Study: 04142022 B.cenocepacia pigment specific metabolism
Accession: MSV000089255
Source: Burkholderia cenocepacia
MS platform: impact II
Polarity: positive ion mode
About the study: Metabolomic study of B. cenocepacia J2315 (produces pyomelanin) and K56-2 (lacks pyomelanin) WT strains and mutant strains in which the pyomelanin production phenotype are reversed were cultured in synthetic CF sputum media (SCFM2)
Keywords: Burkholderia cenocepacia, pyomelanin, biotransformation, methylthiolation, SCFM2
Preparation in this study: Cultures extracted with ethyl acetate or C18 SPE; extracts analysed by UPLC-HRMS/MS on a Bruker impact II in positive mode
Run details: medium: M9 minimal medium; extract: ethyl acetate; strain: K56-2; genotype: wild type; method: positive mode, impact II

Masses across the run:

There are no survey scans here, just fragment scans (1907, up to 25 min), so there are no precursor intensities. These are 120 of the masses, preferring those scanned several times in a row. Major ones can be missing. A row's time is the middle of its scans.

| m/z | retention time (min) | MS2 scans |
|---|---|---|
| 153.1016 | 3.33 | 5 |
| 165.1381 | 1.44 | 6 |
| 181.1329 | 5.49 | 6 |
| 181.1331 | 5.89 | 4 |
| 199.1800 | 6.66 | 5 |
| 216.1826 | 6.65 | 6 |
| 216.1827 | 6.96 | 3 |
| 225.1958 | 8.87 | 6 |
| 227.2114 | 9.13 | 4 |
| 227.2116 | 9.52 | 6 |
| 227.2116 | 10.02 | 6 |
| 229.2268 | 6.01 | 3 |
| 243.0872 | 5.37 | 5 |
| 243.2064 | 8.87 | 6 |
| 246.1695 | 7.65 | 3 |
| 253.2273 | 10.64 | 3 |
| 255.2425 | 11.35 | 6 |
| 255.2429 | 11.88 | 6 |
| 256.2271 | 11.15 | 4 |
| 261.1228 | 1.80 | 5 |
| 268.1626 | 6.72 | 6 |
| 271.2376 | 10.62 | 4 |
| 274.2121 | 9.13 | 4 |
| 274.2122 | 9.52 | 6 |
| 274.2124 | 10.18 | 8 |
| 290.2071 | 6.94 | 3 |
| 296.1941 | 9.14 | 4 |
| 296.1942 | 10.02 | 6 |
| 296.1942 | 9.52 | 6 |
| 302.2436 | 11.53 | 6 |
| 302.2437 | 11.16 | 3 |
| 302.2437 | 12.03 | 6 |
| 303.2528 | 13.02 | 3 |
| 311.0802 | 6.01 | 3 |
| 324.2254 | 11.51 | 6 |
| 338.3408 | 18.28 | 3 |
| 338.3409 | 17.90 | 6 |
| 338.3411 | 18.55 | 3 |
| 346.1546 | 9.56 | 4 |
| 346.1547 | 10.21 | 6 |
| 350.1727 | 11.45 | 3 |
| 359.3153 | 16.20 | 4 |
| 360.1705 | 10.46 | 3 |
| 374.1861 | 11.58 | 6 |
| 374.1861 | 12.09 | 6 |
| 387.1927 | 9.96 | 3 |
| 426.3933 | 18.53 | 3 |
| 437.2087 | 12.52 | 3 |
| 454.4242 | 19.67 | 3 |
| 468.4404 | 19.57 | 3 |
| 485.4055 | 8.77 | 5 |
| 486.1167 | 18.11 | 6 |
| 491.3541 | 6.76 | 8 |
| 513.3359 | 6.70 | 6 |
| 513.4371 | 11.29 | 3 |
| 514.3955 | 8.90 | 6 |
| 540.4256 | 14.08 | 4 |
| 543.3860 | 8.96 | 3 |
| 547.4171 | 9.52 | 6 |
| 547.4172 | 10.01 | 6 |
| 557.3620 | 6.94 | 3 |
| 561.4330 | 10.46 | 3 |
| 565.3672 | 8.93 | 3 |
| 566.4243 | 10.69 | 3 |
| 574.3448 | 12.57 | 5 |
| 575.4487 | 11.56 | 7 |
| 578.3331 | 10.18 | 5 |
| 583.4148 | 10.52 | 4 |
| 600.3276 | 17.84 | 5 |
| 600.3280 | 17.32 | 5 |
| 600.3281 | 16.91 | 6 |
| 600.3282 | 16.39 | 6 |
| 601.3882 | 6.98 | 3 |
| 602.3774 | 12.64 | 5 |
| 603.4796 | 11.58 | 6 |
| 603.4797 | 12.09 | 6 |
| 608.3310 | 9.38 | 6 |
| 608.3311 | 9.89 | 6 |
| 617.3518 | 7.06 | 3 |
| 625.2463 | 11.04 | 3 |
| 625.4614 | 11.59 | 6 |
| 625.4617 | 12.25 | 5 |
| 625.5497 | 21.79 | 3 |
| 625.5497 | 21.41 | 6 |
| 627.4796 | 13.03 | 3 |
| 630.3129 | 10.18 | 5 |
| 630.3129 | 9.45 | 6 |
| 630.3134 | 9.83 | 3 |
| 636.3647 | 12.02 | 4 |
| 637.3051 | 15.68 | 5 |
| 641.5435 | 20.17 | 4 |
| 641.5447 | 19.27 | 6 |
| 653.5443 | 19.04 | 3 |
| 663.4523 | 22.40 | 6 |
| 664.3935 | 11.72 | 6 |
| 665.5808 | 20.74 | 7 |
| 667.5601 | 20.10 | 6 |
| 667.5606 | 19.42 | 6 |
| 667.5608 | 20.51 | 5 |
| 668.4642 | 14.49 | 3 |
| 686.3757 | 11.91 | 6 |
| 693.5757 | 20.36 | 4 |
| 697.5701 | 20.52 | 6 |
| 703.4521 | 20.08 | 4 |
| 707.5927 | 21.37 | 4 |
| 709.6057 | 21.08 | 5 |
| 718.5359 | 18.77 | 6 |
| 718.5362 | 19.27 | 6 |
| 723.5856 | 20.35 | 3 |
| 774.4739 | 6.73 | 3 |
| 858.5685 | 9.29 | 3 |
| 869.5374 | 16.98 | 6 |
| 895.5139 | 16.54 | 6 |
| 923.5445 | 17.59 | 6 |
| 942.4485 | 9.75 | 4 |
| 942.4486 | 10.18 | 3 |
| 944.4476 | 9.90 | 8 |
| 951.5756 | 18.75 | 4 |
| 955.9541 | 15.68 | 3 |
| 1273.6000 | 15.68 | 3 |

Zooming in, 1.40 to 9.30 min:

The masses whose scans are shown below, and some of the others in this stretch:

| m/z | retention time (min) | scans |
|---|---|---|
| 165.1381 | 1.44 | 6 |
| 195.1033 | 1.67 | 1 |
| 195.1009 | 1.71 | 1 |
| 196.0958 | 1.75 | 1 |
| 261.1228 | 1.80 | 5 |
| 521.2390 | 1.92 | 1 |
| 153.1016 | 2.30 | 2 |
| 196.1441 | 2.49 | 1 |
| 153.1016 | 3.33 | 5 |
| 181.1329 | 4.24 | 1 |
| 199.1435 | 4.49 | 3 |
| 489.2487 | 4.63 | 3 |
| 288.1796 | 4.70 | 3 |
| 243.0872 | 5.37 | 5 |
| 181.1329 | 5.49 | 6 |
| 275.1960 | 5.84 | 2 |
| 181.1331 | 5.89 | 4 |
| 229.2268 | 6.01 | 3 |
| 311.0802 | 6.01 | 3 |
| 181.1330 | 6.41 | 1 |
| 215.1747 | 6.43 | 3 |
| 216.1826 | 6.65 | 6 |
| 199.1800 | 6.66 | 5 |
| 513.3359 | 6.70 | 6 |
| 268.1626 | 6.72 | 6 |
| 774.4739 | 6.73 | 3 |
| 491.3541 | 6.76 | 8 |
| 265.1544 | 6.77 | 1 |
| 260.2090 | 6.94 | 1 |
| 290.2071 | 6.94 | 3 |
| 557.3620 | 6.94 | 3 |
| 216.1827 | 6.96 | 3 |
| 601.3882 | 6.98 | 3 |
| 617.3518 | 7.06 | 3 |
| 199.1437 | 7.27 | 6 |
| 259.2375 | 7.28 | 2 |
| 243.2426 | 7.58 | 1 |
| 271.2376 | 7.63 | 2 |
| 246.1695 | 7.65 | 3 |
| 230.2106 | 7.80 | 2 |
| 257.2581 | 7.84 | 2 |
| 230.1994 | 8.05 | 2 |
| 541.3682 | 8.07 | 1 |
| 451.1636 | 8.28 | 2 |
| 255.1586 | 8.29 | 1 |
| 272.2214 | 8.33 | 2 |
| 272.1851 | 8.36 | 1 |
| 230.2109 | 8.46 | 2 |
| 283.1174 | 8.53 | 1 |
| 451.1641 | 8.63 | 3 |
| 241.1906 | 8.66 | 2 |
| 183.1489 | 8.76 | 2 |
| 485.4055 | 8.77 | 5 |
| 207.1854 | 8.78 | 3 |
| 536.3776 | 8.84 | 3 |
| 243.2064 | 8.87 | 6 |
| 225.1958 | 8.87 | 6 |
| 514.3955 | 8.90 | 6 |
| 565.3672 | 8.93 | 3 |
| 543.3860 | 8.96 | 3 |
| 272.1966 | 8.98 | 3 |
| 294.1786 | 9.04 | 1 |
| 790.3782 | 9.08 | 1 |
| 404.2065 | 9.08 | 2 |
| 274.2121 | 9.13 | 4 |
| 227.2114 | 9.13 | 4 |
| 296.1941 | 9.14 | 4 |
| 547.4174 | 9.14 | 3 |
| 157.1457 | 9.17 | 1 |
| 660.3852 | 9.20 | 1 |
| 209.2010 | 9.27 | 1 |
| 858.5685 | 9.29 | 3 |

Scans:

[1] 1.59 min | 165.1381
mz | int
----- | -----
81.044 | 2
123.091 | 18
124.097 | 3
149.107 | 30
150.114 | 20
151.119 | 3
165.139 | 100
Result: C10H17N2+; most likely C10H16N2 as [M+H]+. No structure assigned. Estimated probability 0.93.
Ranked candidates for C10H16N2 [M+H]+:
  CC(C)c1cnc2n1CCCC2: 0.07
  2,5-Diisopropyl-pyrazine, CC(C)c1cnc(C(C)C)cn1: 0.04
  not listed: 0.89
Peaks:
  81.044 C4H5N2+ (C6H12 lost)
  123.091 C7H11N2+ (C3H6 lost)
  149.107 C9H13N2+ (CH4 lost)
  150.114 C9H14N2+•
  165.139 C10H17N2+ (precursor)

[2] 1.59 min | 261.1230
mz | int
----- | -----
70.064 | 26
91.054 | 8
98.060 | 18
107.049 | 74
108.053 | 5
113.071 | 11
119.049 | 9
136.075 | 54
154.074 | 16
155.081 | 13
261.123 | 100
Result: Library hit: cyclo(tyrosyl-prolyl); C14H16N2O3; [M+H]+; Oc1ccc(CC2N=C(O)C3CCCN3C2=O)cc1.
Peaks:
  70.064 C4H8N+ pyrrolinium (proline/pyrrolidine immonium)
  91.054 C7H7+ benzyl/tropylium
  98.060 C5H8NO+ (C9H9NO2 lost)
  107.049 C7H7O+ hydroxybenzyl
  113.071 C5H9N2O+ (C9H8O2 lost)
  119.049 C8H7O+ (C6H10N2O2 lost)
  136.075 C8H10NO+ tyrosine immonium
  154.074 C7H10N2O2+•
  155.081 C7H11N2O2+ (piece *C1N=C(O)C2CCCN2C1=O)
  261.123 C14H17N2O3+ (precursor)

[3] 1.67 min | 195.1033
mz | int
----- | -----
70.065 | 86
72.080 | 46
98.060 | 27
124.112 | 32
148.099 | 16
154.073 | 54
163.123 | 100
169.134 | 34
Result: Unassigned.

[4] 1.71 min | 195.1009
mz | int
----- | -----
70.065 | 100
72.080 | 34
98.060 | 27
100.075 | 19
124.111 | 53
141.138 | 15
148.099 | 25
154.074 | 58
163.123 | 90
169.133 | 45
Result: Low-mass fragments fit 72.080 C4H10N+, 70.065 C4H8N+. Often a marker: 70.065 (proline immonium); isomers are possible.

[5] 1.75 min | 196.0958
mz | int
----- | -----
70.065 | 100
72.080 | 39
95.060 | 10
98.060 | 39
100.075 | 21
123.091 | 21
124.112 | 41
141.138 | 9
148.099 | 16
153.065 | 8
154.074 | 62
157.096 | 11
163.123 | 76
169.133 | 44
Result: Low-mass fragments fit 124.112 C8H14N+, 123.091 C7H11N2+, 100.075 C5H10NO+, 98.060 C5H8NO+, 72.080 C4H10N+, 70.065 C4H8N+. Often a marker: 70.065 (proline immonium); isomers are possible.

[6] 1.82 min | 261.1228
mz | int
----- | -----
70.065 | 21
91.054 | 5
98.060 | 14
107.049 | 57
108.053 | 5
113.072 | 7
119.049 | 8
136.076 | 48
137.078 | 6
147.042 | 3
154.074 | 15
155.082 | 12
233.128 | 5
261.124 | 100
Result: Neutral formula C14H16N2O3 ([M+H]+); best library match cyclo(tyrosyl-prolyl), SMILES O=C1C(Cc2ccc(O)cc2)N=C(O)C2CCCN12.
Peaks:
  70.065 C4H8N+ pyrrolinium (proline/pyrrolidine immonium)
  91.054 C7H7+ benzyl/tropylium
  98.060 C5H8NO+ (C9H9NO2 lost)
  107.049 C7H7O+ hydroxybenzyl
  113.072 C5H9N2O+ (C9H8O2 lost)
  119.049 C8H7O+ (C6H10N2O2 lost)
  136.076 C8H10NO+ tyrosine immonium
  154.074 C7H10N2O2+•
  155.082 C7H11N2O2+ (piece *C1N=C(O)C2CCCN2C1=O)
  233.128 C13H17N2O2+ (CO lost)
  261.124 C14H17N2O3+ (precursor)

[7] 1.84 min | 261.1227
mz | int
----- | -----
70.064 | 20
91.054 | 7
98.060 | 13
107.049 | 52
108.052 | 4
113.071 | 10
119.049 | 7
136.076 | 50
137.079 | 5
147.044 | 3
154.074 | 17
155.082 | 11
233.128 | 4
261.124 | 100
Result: [M+H]+ of cyclo(tyrosyl-prolyl) (C14H16N2O3); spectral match. O=C1C(Cc2ccc(O)cc2)N=C(O)C2CCCN12.
Peaks:
  70.064 C4H8N+ pyrrolinium (proline/pyrrolidine immonium)
  91.054 C7H7+ benzyl/tropylium
  98.060 C5H8NO+ (C9H9NO2 lost)
  107.049 C7H7O+ hydroxybenzyl
  113.071 C5H9N2O+ (C9H8O2 lost)
  119.049 C8H7O+ (C6H10N2O2 lost)
  136.076 C8H10NO+ tyrosine immonium
  147.044 C9H7O2+ (C5H10N2O lost)
  154.074 C7H10N2O2+•
  155.082 C7H11N2O2+ (piece *C1N=C(O)C2CCCN2C1=O)
  233.128 C13H17N2O2+ (CO lost)
  261.124 C14H17N2O3+ (precursor)

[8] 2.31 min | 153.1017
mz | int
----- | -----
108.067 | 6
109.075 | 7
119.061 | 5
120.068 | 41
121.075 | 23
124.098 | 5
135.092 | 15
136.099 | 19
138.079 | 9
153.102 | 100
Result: C8H13N2O+; most likely C8H12N2O as [M+H]+. No structure assigned. Estimated probability 0.84.
Peaks:
  108.067 C6H8N2+•
  109.075 C6H9N2+ (C2H4O lost)
  119.061 C7H7N2+
  120.068 C7H8N2+•
  121.075 C7H9N2+ (CH4O lost)
  135.092 C8H11N2+ (H2O lost)
  136.099 C8H12N2+•
  138.079 C7H10N2O+•
  153.102 C8H13N2O+ (precursor)

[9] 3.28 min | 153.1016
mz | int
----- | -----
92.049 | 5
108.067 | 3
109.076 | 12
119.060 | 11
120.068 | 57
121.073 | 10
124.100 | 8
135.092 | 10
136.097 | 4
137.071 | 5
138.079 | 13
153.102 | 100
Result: C8H13N2O+; most likely C8H12N2O as [M+H]+. No structure assigned. Estimated probability 0.84.
Peaks:
  92.049 C6H6N+ (C2H7NO lost)
  109.076 C6H9N2+ (C2H4O lost)
  119.060 C7H7N2+
  120.068 C7H8N2+•
  135.092 C8H11N2+ (H2O lost)
  137.071 C7H9N2O+ (CH4 lost)
  138.079 C7H10N2O+•
  153.102 C8H13N2O+ (precursor)

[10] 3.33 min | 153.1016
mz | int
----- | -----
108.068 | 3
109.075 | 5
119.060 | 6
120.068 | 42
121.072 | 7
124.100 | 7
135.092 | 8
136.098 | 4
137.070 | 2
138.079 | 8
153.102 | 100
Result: C8H13N2O+; most likely C8H12N2O as [M+H]+. No structure assigned. Estimated probability 0.84.
Peaks:
  109.075 C6H9N2+ (C2H4O lost)
  119.060 C7H7N2+
  120.068 C7H8N2+•
  135.092 C8H11N2+ (H2O lost)
  137.070 C7H9N2O+ (CH4 lost)
  138.079 C7H10N2O+•
  153.102 C8H13N2O+ (precursor)

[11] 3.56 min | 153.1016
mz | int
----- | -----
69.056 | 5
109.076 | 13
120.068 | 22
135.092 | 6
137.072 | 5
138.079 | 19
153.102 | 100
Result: C8H13N2O+; most likely C8H12N2O as [M+H]+. No structure assigned. Estimated probability 0.77.
Peaks:
  109.076 C6H9N2+ (C2H4O lost)
  120.068 C7H8N2+•
  135.092 C8H11N2+ (H2O lost)
  138.079 C7H10N2O+•
  153.102 C8H13N2O+ (precursor)

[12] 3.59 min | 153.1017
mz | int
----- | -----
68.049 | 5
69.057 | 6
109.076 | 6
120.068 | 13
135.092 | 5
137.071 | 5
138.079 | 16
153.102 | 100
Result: C8H13N2O+; most likely C8H12N2O as [M+H]+. No structure assigned. Estimated probability 0.89.
Peaks:
  68.049 C4H6N+ (C4H7NO lost)
  109.076 C6H9N2+ (C2H4O lost)
  120.068 C7H8N2+•
  137.071 C7H9N2O+ (CH4 lost)
  138.079 C7H10N2O+•
  153.102 C8H13N2O+ (precursor)

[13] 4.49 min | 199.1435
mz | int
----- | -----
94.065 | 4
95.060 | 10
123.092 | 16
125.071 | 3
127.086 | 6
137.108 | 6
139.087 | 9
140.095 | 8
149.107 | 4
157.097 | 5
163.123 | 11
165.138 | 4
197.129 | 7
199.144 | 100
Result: Tentative composition C10H19N2O2+. Estimated probability 0.76.
Peaks:
  94.065 C6H8N+ (C4H11NO2 lost)
  95.060 C5H7N2+ (C5H12O2 lost)
  123.092 C7H11N2+ (C3H8O2 lost)
  125.071 C6H9N2O+ (C4H10O lost)
  127.086 C6H11N2O+ (C4H8O lost)
  137.108 C8H13N2+ (C2H6O2 lost)
  139.087 C7H11N2O+ (C3H8O lost)
  149.107 C9H13N2+
  157.097 C7H13N2O2+ (C3H6 lost)
  163.123 C10H15N2+ (2 H2O lost)
  199.144 C10H19N2O2+ (precursor)

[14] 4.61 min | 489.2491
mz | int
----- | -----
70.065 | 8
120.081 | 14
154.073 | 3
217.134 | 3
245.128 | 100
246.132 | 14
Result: The ion is C28H33N4O4+. Estimated probability 1.00.
Peaks:
  70.065 C4H8N+
  120.081 C8H10N+
  245.128 C14H17N2O2+

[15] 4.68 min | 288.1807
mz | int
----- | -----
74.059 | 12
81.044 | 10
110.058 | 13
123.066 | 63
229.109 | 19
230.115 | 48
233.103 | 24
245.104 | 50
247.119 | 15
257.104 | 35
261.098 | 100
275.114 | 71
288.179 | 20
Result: Low-mass fragments fit 81.044 C4H5N2+, 74.059 C3H8NO+.

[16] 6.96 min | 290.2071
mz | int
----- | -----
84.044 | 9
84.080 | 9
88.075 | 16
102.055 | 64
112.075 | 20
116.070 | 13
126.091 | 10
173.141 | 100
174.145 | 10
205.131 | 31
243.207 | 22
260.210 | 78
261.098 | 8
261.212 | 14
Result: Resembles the [M+H]+ spectrum of Fragin (CCCCCCCC(=O)NCC(C(C)C)[N+]([O-])=NO, m/z 274.2125); the precursor differs by +O. That gives C13H27N3O4 ([M+H]+). The formula is firmer than the structure.
Peaks:
  84.080 C5H10N+
  88.075 C4H10NO+
  102.055 C4H8NO2+ (C9H20N2O2 lost)
  116.070 C5H10NO2+ (C8H18N2O2 lost)

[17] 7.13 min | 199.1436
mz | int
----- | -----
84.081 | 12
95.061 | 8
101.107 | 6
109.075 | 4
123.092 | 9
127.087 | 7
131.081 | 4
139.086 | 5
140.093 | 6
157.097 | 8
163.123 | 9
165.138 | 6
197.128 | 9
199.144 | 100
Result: The ion is C10H19N2O2+. Estimated probability 0.95.
Peaks:
  84.081 C5H10N+ (C5H9NO2 lost)
  95.061 C5H7N2+ (C5H12O2 lost)
  101.107 C5H13N2+ (C5H6O2 lost)
  109.075 C6H9N2+ (C4H10O2 lost)
  123.092 C7H11N2+ (C3H8O2 lost)
  127.087 C6H11N2O+ (C4H8O lost)
  131.081 C5H11N2O2+ (C5H8 lost)
  139.086 C7H11N2O+ (C3H8O lost)
  157.097 C7H13N2O2+ (C3H6 lost)
  163.123 C10H15N2+ (2 H2O lost)
  199.144 C10H19N2O2+ (precursor)

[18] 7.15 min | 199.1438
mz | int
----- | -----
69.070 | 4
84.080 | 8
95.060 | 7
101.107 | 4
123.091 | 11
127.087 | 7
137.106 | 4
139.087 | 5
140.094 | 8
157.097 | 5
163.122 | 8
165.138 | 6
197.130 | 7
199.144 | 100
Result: The ion is C10H19N2O2+. Estimated probability 0.95.
Peaks:
  69.070 C5H9+ (C5H10N2O2 lost)
  84.080 C5H10N+ (C5H9NO2 lost)
  95.060 C5H7N2+ (C5H12O2 lost)
  101.107 C5H13N2+ (C5H6O2 lost)
  123.091 C7H11N2+ (C3H8O2 lost)
  127.087 C6H11N2O+ (C4H8O lost)
  137.106 C8H13N2+ (C2H6O2 lost)
  139.087 C7H11N2O+ (C3H8O lost)
  157.097 C7H13N2O2+ (C3H6 lost)
  163.122 C10H15N2+ (2 H2O lost)
  199.144 C10H19N2O2+ (precursor)

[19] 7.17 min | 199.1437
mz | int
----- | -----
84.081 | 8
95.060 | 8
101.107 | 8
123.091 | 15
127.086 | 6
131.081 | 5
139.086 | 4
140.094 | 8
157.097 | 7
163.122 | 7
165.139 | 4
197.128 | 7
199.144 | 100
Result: The ion is C10H19N2O2+. Estimated probability 0.95.
Peaks:
  84.081 C5H10N+ (C5H9NO2 lost)
  95.060 C5H7N2+ (C5H12O2 lost)
  101.107 C5H13N2+ (C5H6O2 lost)
  123.091 C7H11N2+ (C3H8O2 lost)
  127.086 C6H11N2O+ (C4H8O lost)
  131.081 C5H11N2O2+ (C5H8 lost)
  139.086 C7H11N2O+ (C3H8O lost)
  157.097 C7H13N2O2+ (C3H6 lost)
  163.122 C10H15N2+ (2 H2O lost)
  199.144 C10H19N2O2+ (precursor)

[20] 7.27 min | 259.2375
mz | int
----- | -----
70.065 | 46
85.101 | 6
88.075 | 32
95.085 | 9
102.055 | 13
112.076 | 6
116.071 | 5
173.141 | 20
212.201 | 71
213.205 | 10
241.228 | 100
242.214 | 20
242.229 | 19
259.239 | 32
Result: C14H31N2O2+; most likely C14H30N2O2 as [M+H]+. No structure assigned. Estimated probability 0.88.
Peaks:
  70.065 C4H8N+ (C10H23NO2 lost)
  85.101 C6H13+ (C8H18N2O2 lost)
  88.075 C4H10NO+ (C10H21NO lost)
  95.085 C7H11+
  102.055 C4H8NO2+ (C10H23N lost)
  112.076 C6H10NO+
  116.071 C5H10NO2+ (C9H21N lost)
  212.201 C13H26NO+ (CH5NO lost)
  241.228 C14H29N2O+ (H2O lost)
  259.239 C14H31N2O2+ (precursor)

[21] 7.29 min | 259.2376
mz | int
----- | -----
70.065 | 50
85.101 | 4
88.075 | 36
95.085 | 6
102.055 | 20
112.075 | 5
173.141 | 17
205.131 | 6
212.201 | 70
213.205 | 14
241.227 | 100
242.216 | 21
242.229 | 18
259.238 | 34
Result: C14H31N2O2+; most likely C14H30N2O2 as [M+H]+. No structure assigned. Estimated probability 0.88.
Peaks:
  70.065 C4H8N+ (C10H23NO2 lost)
  85.101 C6H13+ (C8H18N2O2 lost)
  88.075 C4H10NO+ (C10H21NO lost)
  95.085 C7H11+
  102.055 C4H8NO2+ (C10H23N lost)
  112.075 C6H10NO+
  212.201 C13H26NO+ (CH5NO lost)
  241.227 C14H29N2O+ (H2O lost)
  259.238 C14H31N2O2+ (precursor)

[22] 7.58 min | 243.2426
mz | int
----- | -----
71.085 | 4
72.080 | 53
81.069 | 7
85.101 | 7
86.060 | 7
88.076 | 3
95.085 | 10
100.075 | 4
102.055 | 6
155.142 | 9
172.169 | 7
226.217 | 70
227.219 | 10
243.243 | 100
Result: C14H31N2O+; most likely C14H30N2O as [M+H]+. No structure assigned. Estimated probability 0.99.
Ranked candidates for C14H30N2O [M+H]+:
  N-(4-aminobutyl)decanamide, CCCCCCCCCC(=O)NCCCCN (in silico): 0.12
  not listed: 0.88
Peaks:
  71.085 C5H11+ (C9H20N2O lost)
  72.080 C4H10N+ (C10H21NO lost)
  81.069 C6H9+
  85.101 C6H13+ (C8H18N2O lost)
  86.060 C4H8NO+ (C10H23N lost)
  88.076 C4H10NO+ (C10H21N lost)
  95.085 C7H11+
  100.075 C5H10NO+ (C9H21N lost)
  155.142 C10H19O+ (C4H12N2 lost)
  172.169 C10H22NO+ (C4H9N lost)
  226.217 C14H28NO+ (NH3 lost)
  243.243 C14H31N2O+ (precursor)

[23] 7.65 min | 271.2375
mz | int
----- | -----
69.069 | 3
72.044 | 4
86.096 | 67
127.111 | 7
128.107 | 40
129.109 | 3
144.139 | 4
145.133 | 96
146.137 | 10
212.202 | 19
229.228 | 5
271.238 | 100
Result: C15H31N2O2+; most likely C15H30N2O2 as [M+H]+. No structure assigned. Estimated probability 0.99.
Ranked candidates for C15H30N2O2 [M+H]+:
  CCCCCCCC(=O)NCCCCCNC(C)=O (in silico): 0.22
  not listed: 0.78
Peaks:
  86.096 C5H12N+ (C10H19NO2 lost)
  127.111 C8H15O+ (C7H16N2O lost)
  128.107 C7H14NO+ (C8H17NO lost)
  144.139 C8H18NO+ (C7H13NO lost)
  145.133 C7H17N2O+ (C8H14O lost)
  229.228 C13H29N2O+ (C2H2O lost)
  271.238 C15H31N2O2+ (precursor)

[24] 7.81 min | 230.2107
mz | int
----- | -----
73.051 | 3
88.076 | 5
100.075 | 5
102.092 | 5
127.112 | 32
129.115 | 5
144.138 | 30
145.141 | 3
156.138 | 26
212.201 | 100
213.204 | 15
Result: C13H28NO2+; most likely C13H27NO2 as [M+H]+. No structure assigned. Estimated probability 0.99.
Ranked candidates for C13H27NO2 [M+H]+:
  N-(3-hydroxypentyl)octanamide, CCCCCCCC(=O)NCCC(O)CC: 0.14
  N-(4-hydroxypentyl)octanamide, CCCCCCCC(=O)NCCCC(C)O: 0.08
  N-(2-hydroxy-3-methylbutyl)octanamide, CCCCCCCC(=O)NCC(O)C(C)C: 0.05
  not listed: 0.73
Peaks:
  88.076 C4H10NO+ (C9H18O lost)
  100.075 C5H10NO+ (C8H18O lost)
  102.092 C5H12NO+ (C8H16O lost)
  127.112 C8H15O+ (C5H13NO lost)
  144.138 C8H18NO+ (C5H10O lost)
  156.138 C9H18NO+ (C4H10O lost)
  212.201 C13H26NO+ (H2O lost)

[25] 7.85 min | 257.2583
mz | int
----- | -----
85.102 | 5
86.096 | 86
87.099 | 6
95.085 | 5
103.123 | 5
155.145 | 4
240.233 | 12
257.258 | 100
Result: Level 2: C15H32N2O | [M+H]+ | C(C)CCCCCCCC(=O)NCCCCCN.
Peaks:
  85.102 C6H13+ (piece *CCCCCC)
  86.096 C5H12N+ (piece *CCCCCN)
  95.085 C7H11+
  103.123 C5H15N2+ (piece *NCCCCCN)
  240.233 C15H30NO+ (NH3 lost)
  257.258 C15H33N2O+ (precursor)

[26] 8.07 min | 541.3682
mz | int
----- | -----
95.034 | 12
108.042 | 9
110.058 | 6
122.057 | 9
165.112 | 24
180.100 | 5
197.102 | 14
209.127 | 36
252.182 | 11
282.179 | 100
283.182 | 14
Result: Tentative composition C24H50N6NaO6+. Estimated probability 0.66.
Peaks:
  95.034 C2H7O4+
  108.042 C4H7NNaO+
  110.058 C4H9NNaO+
  122.057 C5H9NNaO+
  165.112 C7H17O4+
  180.100 C8H15NNaO2+
  252.182 C12H22N5O+

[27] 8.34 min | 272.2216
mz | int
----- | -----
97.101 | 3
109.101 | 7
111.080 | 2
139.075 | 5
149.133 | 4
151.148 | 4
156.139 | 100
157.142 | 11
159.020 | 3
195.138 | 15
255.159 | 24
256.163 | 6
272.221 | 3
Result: The ion is C15H30NO3+. Estimated probability 0.99.
Peaks:
  109.101 C8H13+ (C7H17NO3 lost)
  139.075 C8H11O2+
  156.139 C9H18NO+ (C6H12O2 lost)
  195.138 C12H19O2+
  272.221 C15H30NO3+ (precursor)

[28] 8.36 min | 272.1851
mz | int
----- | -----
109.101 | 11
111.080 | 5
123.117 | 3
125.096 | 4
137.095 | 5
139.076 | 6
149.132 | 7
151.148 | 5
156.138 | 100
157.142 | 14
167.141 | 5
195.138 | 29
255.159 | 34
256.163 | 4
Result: The ion is C14H26NO4+. Estimated probability 1.00.
Peaks:
  109.101 C8H13+ (C6H13NO4 lost)
  111.080 C7H11O+ (C7H15NO3 lost)
  125.096 C8H13O+ (C6H13NO3 lost)
  137.095 C9H13O+ (C5H13NO3 lost)
  139.076 C8H11O2+ (C6H15NO2 lost)
  149.132 C11H17+ (C3H9NO4 lost)
  151.148 C11H19+ (C3H7NO4 lost)
  156.138 C9H18NO+ (C5H8O3 lost)
  195.138 C12H19O2+ (C2H7NO2 lost)
  255.159 C14H23O4+ (NH3 lost)

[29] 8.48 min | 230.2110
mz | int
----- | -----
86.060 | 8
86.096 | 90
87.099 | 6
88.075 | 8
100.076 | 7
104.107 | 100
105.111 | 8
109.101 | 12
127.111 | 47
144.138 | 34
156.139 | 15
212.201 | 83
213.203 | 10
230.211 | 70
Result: C13H28NO2+; most likely C13H27NO2 as [M+H]+. No structure assigned. Estimated probability 0.99.
Ranked candidates for C13H27NO2 [M+H]+:
  N-(4-hydroxypentyl)octanamide, CCCCCCCC(=O)NCCCC(C)O: 0.08
  N-(2-hydroxy-3-methylbutyl)octanamide, CCCCCCCC(=O)NCC(O)C(C)C: 0.04
  not listed: 0.88
Peaks:
  86.060 C4H8NO+ (C9H20O lost)
  86.096 C5H12N+ (C8H16O2 lost)
  88.075 C4H10NO+ (C9H18O lost)
  100.076 C5H10NO+ (C8H18O lost)
  104.107 C5H14NO+ (C8H14O lost)
  109.101 C8H13+
  127.111 C8H15O+ (C5H13NO lost)
  144.138 C8H18NO+ (C5H10O lost)
  156.139 C9H18NO+ (C4H10O lost)
  212.201 C13H26NO+ (H2O lost)
  230.211 C13H28NO2+ (precursor)

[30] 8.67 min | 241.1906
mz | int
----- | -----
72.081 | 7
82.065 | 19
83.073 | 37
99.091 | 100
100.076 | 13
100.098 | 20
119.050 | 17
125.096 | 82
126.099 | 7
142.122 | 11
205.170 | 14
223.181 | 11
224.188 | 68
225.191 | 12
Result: The ion is C13H25N2O2+. Estimated probability 0.97.
Peaks:
  72.081 C4H10N+ (C9H15NO2 lost)
  82.065 C5H8N+ (C8H17NO2 lost)
  99.091 C5H11N2+ (C8H14O2 lost)
  100.076 C5H10NO+ (C8H15NO lost)
  119.050 C8H7O+
  125.096 C8H13O+ (C5H12N2O lost)
  142.122 C8H16NO+ (C5H9NO lost)
  205.170 C13H21N2+ (2 H2O lost)
  223.181 C13H23N2O+ (H2O lost)

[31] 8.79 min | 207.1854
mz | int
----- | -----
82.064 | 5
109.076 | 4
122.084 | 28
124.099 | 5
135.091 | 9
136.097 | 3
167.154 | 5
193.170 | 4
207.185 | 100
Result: The ion is C13H23N2+. Estimated probability 0.99.
Peaks:
  82.064 C5H8N+ (C8H15N lost)
  109.076 C6H9N2+ (C7H14 lost)
  122.084 C7H10N2+•
  135.091 C8H11N2+ (C5H12 lost)
  167.154 C10H19N2+ (C3H4 lost)
  193.170 C12H21N2+ (CH2 lost)
  207.185 C13H23N2+ (precursor)

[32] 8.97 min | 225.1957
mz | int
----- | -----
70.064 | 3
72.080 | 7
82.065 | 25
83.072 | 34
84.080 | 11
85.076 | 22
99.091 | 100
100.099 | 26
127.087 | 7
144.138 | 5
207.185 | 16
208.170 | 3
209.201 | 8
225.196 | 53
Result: The ion is C13H25N2O+. Estimated probability 0.98.
Peaks:
  72.080 C4H10N+ (C9H15NO lost)
  82.065 C5H8N+ (C8H17NO lost)
  84.080 C5H10N+ (C8H15NO lost)
  85.076 C4H9N2+ (C9H16O lost)
  99.091 C5H11N2+ (C8H14O lost)
  127.087 C6H11N2O+ (C7H14 lost)
  144.138 C8H18NO+ (C5H7N lost)
  207.185 C13H23N2+ (H2O lost)
  225.196 C13H25N2O+ (precursor)

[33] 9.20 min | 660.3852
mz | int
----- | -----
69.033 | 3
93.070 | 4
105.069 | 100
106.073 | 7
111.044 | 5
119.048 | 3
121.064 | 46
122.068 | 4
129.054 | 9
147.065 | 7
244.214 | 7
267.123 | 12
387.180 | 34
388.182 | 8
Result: Low-mass fragments fit 129.054 C6H9O3+, 105.069 C8H9+.

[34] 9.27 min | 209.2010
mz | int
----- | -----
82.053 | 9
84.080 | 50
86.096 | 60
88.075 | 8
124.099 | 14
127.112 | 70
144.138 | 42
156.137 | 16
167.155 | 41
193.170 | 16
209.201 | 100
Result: The ion is C13H25N2+.

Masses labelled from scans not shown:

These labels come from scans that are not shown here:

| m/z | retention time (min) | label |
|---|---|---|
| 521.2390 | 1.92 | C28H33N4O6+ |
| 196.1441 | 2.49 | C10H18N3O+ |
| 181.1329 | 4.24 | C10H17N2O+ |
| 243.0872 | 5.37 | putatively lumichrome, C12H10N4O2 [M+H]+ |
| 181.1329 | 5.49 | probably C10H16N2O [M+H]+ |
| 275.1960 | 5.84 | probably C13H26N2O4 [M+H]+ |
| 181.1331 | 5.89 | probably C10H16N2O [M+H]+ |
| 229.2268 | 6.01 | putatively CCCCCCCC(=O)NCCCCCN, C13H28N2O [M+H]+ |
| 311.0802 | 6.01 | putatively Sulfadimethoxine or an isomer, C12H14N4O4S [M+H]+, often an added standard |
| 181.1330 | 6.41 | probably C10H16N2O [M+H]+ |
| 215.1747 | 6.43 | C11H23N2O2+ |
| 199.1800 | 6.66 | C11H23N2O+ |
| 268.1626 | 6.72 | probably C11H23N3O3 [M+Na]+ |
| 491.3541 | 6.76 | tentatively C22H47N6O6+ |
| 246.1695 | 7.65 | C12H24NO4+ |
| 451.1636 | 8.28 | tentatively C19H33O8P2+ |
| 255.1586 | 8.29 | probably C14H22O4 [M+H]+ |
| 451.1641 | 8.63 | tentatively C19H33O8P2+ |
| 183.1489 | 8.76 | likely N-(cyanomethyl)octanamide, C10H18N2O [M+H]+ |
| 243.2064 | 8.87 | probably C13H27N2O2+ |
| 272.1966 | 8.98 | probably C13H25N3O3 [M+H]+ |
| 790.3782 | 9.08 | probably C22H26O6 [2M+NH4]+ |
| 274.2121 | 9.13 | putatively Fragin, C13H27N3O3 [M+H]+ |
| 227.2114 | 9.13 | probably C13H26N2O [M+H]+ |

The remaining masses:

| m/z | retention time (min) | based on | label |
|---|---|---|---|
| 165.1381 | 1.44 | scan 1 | probably C10H16N2 [M+H]+ |
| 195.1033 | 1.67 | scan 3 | unknown |
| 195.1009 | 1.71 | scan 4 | unknown |
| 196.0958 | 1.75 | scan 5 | unknown |
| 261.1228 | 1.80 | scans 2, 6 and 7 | putatively cyclo(tyrosyl-prolyl), C14H16N2O3 [M+H]+ |
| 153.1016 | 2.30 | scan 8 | probably C8H12N2O [M+H]+ |
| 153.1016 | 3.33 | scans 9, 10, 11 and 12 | probably C8H12N2O [M+H]+ |
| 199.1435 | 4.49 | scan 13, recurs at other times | tentatively C10H19N2O2+ (perhaps background, or a peak's tail) |
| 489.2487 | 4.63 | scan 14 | C28H33N4O4+ |
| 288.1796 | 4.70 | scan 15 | unknown |
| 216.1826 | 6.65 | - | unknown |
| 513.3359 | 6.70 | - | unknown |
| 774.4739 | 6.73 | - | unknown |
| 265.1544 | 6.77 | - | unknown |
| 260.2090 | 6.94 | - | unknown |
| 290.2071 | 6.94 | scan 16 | probably C13H27N3O4 [M+H]+ |
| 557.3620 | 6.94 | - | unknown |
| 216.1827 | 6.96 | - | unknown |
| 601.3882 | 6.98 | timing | probably [2M+Na]+ of the molecule that gives 290.2071 (C13H27N3O4) |
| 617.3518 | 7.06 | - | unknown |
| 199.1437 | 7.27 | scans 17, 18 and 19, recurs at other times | C10H19N2O2+ (perhaps background, or a peak's tail) |
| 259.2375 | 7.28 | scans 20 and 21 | probably C14H30N2O2 [M+H]+ |
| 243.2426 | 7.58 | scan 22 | probably C14H30N2O [M+H]+ |
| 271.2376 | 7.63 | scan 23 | probably C15H30N2O2 [M+H]+ |
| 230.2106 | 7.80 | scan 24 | probably C13H27NO2 [M+H]+ |
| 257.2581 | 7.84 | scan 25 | putatively CCCCCCCCCC(=O)NCCCCCN, C15H32N2O [M+H]+ |
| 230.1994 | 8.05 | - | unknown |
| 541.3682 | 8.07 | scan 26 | tentatively C24H50N6NaO6+ |
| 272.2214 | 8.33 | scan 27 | C15H30NO3+ |
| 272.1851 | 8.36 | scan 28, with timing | probably [M+NH4]+ of the molecule that gives 255.1586 (C14H22O4) |
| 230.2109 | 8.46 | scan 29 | probably C13H27NO2 [M+H]+ |
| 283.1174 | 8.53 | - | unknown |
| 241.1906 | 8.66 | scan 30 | C13H25N2O2+ |
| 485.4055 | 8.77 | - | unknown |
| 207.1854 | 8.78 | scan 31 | C13H23N2+ |
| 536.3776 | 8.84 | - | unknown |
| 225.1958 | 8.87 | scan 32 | C13H25N2O+ |
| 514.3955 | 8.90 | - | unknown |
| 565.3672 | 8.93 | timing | probably [2M+Na]+ of the molecule that gives 272.1966 (C13H25N3O3) |
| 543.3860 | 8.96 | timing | probably [2M+H]+ of the molecule that gives 272.1966 (C13H25N3O3) |
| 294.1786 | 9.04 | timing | probably [M+Na]+ of the molecule that gives 272.1966 (C13H25N3O3) |
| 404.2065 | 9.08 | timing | probably [M+NH4]+ of the molecule that gives 790.3782 (C22H26O6) |
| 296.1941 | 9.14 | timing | probably [M+Na]+ of the molecule that gives 274.2121 (putatively Fragin) |
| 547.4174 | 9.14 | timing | probably [2M+H]+ of the molecule that gives 274.2121 (putatively Fragin) |
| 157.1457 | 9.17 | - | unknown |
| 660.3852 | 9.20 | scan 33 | unknown |
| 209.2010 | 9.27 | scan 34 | probably C13H25N2+ |
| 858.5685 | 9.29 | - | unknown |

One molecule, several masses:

- At 6.94 min, 2 masses probably come from one molecule, C13H27N3O4: 290.2071 [M+H]+ and 601.3882 [2M+Na]+.
- At 8.29 min, 2 masses probably come from one molecule, C14H22O4: 255.1586 [M+H]+ and 272.1851 [M+NH4]+.
- At 8.98 min, 4 masses probably come from one molecule, C13H25N3O3: 272.1966 [M+H]+, 294.1786 [M+Na]+, 543.3860 [2M+H]+ and 565.3672 [2M+Na]+.
- At 9.08 min, 2 masses probably come from one molecule, C22H26O6: 790.3782 [2M+NH4]+ and 404.2065 [M+NH4]+.
- At 9.13 min, 3 masses probably come from one molecule, putatively Fragin (C13H27N3O3): 274.2121 [M+H]+, 296.1941 [M+Na]+ and 547.4174 [2M+H]+.